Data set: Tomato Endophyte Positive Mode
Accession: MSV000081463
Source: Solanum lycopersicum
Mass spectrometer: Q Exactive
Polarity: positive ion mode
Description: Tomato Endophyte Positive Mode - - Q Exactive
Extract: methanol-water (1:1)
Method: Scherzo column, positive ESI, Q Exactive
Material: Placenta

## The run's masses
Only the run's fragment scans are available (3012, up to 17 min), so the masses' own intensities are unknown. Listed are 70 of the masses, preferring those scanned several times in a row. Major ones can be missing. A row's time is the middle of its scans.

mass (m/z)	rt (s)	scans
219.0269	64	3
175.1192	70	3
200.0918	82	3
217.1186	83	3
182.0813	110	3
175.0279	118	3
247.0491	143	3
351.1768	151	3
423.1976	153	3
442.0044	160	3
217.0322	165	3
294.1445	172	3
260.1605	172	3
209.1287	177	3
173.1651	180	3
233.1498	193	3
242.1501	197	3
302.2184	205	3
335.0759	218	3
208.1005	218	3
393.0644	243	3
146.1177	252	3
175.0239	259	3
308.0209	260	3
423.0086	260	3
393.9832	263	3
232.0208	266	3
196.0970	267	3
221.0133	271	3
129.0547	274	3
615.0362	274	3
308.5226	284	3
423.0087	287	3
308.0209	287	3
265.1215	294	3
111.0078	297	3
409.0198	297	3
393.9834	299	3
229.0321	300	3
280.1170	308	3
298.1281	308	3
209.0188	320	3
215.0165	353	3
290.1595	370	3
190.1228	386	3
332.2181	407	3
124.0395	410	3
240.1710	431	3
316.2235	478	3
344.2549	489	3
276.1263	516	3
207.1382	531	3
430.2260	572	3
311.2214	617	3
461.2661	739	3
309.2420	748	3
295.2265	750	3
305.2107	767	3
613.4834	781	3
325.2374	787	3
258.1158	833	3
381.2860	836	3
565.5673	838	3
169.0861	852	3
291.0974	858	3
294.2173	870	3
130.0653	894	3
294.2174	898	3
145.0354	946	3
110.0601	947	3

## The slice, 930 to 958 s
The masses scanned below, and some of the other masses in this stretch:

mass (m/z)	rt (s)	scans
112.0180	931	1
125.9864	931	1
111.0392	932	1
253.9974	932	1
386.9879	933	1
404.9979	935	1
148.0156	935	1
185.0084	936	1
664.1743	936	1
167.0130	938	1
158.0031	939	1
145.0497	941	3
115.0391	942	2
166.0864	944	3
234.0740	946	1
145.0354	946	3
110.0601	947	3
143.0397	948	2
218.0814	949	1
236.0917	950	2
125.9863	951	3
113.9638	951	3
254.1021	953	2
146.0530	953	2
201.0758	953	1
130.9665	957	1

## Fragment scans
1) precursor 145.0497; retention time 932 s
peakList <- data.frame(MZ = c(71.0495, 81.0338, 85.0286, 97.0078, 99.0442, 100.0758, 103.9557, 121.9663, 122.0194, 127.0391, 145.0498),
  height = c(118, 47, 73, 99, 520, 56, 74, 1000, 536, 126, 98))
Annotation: Precursor loses H2O to 127.0391, CH2O2 to 99.0442, C2H2O3 to 71.0495. Peaks explained: 127.0391 C6H7O3+, 99.0442 C5H7O2+. Composition C6H9O4+; not identified further. Some main peaks are unassigned, so the spectrum may be mixed.

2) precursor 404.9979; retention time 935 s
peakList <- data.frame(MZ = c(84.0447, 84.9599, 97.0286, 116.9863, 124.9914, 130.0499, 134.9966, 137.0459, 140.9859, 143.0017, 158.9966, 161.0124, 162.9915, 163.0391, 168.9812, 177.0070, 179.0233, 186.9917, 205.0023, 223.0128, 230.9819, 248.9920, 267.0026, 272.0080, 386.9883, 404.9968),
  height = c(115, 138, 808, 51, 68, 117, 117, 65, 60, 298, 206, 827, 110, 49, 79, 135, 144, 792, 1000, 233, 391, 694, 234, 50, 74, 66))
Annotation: Small ions: 137.0459 C5H5N4O+, 130.0499 C5H8NO3+, 97.0286 C5H5O2+, 84.0447 C4H6NO+. Ranked ion formulas (unconfirmed): C11H9N4O11S+, score 0.08.

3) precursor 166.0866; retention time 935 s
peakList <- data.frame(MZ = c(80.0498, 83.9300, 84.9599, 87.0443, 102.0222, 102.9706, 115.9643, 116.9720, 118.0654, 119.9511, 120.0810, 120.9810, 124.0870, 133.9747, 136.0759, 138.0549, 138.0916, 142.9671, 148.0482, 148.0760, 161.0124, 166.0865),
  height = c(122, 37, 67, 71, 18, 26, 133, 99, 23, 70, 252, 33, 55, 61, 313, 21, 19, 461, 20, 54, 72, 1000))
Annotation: Precursor loses H2O to 148.0760, CH2O to 136.0759, CH2O2 to 120.0810. Peaks explained: 148.0760 C9H10NO+, 136.0759 C8H10NO+, 120.0810 C8H10N+, 118.0654 C8H8N+, 87.0443 C4H7O2+, 80.0498 C5H6N+. Composition C9H12NO2+; not identified further.

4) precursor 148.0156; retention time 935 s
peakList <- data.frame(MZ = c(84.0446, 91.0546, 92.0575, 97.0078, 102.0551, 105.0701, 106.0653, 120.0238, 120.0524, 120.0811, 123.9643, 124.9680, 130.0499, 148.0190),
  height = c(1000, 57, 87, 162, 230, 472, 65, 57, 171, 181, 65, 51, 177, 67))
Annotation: Small ions: 84.0446 C4H6NO+.

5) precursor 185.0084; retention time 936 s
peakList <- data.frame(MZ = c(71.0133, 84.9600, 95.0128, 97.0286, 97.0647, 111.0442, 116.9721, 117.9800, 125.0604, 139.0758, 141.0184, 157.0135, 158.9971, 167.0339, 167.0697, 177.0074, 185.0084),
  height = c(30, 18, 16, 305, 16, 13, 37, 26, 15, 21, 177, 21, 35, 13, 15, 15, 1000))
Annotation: Precursor loses CO2 to 141.0184. Fragments: 157.0135 C6H5O5+, 141.0184 C6H5O4+, 97.0286 C5H5O2+, 71.0133 C3H3O2+. Tentatively Chelidonic acid, O=C(O)c1cc(=O)cc(C(=O)O)o1 or a related isomer (C7H4O6, [M+H]+). Confidence 0.54.
Structure candidates for C7H4O6 [M+H]+, most likely first:
- Chelidonic acid, O=C(O)c1cc(=O)cc(C(=O)O)o1 (0.41)
- 4-oxopyran-2,3-dicarboxylic acid, O=C(O)c1occc(=O)c1C(=O)O (0.29)
- 4-oxopyran-2,5-dicarboxylic acid, O=C(O)c1cc(=O)c(C(=O)O)co1 (0.04)
- none of these (0.26)

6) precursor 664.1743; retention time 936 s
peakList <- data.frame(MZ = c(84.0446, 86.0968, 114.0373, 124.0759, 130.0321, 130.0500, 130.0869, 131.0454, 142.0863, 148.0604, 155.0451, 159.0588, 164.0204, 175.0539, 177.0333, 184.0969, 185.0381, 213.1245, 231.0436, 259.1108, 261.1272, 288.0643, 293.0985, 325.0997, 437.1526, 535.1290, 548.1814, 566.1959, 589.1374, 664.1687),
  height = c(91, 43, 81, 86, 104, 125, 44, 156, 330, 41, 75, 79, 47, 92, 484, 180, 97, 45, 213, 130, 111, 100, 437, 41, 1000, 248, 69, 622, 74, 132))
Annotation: Precursor loses H3PO4 to 566.1959. Small ions: 155.0451 C6H7N2O3+, 130.0500 C5H8NO3+, 124.0759 C7H10NO+, 84.0446 C4H6NO+.

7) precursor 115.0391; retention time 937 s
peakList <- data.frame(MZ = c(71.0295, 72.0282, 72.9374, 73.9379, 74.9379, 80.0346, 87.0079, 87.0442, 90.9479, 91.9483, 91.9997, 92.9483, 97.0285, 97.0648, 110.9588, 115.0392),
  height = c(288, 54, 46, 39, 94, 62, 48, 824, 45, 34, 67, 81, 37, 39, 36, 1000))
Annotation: Precursor loses CO to 87.0442. Ion C5H7O3+, likely [M+H]+ of C5H6O3; structure open. Confidence 0.80.

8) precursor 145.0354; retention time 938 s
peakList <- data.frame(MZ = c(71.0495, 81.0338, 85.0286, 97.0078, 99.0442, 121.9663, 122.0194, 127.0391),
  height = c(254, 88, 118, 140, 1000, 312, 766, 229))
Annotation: Small ions: 99.0442 C5H7O2+, 85.0286 C4H5O2+, 71.0495 C4H7O+.

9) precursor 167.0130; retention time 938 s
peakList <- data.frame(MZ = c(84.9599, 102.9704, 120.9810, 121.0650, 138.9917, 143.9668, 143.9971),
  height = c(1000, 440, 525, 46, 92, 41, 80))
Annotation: Reads as inorganic or metal-containing ion. Confidence 0.80.

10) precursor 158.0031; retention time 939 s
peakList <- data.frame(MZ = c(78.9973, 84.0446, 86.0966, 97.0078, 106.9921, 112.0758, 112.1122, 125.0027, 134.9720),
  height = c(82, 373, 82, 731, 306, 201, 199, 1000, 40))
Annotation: Unassigned.

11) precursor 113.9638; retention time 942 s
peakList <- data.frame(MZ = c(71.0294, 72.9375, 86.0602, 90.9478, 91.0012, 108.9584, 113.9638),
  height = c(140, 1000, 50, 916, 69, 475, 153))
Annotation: Reads as iron adduct ion (FeC2H4NO+). Confidence 0.97.

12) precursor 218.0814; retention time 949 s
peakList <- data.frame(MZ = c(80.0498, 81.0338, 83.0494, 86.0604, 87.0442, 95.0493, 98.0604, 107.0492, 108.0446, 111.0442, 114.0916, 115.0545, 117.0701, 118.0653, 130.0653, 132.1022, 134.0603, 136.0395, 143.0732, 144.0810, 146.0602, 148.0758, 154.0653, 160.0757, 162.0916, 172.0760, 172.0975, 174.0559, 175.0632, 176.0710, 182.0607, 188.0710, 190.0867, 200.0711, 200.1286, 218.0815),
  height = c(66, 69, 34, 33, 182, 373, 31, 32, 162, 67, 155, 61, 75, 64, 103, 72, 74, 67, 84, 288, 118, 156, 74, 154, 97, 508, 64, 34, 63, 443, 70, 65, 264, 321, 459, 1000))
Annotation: Composition C12H12NO3+; not identified further. Confidence 0.99.
Structure candidates, most likely first:
- O=Cc1ccc(CO)n1Cc1ccc(CO)o1 as [M+H-H2O]+ (0.19)
- 7-hydroxy-4,4a,6,7-tetrahydrophenoxazin-3-one, O=C1C=CC2=NC3=C(CC(O)C=C3)OC2C1 as [M+H]+ (0.03)
- none of these (0.78)

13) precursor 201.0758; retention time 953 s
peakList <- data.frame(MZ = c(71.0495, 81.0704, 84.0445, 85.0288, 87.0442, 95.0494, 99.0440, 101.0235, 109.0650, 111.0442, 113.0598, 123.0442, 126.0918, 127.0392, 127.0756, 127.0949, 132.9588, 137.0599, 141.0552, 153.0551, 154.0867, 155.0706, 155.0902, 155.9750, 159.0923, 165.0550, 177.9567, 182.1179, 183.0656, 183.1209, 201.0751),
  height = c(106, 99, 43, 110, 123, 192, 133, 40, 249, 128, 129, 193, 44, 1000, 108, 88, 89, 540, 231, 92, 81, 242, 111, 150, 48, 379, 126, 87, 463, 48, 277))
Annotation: Fragments: 137.0599 C8H9O2+, 127.0392 C6H7O3+. Composition C9H13O5+; not identified further. Confidence 0.99.

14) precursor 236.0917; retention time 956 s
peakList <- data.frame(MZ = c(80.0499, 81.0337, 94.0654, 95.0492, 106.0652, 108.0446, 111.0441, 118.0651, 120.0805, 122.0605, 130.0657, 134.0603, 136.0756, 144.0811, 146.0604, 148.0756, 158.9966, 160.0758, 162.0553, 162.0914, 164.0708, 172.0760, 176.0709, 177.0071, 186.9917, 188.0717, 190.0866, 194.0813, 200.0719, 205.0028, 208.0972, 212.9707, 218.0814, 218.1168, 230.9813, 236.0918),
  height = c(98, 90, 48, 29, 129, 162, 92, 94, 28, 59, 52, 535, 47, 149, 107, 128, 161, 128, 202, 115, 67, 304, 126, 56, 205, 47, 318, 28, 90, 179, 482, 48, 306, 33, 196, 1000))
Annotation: Fragments: 208.0972 C11H14NO3+, 134.0603 C8H8NO+. Composition C12H14NO4+; not identified further. Confidence 0.99.

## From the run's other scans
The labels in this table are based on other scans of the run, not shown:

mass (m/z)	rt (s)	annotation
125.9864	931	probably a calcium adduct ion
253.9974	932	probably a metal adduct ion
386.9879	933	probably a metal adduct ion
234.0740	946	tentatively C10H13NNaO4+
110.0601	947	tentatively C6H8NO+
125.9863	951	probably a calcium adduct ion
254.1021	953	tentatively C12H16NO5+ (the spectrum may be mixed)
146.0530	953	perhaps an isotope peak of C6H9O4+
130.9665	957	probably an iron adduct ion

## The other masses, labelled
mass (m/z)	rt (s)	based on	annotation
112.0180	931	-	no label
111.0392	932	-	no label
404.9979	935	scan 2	no label
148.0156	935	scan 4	no label
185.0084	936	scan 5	tentatively Chelidonic acid or an isomer, C7H4O6 [M+H]+
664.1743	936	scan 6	no label
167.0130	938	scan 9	probably an inorganic or metal-containing ion
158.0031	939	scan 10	no label
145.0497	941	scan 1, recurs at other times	probably C6H9O4+ (the spectrum may be mixed) (perhaps background, or a peak's tail)
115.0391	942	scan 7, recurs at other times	probably C5H6O3 [M+H]+ (perhaps background, or a peak's tail)
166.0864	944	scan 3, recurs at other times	probably C9H12NO2+ (perhaps background, or a peak's tail)
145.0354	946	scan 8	no label
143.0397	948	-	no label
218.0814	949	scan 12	C12H12NO3+
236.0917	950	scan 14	C12H14NO4+
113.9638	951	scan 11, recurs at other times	probably an iron adduct ion (perhaps background, or a peak's tail)
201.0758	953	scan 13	C9H13O5+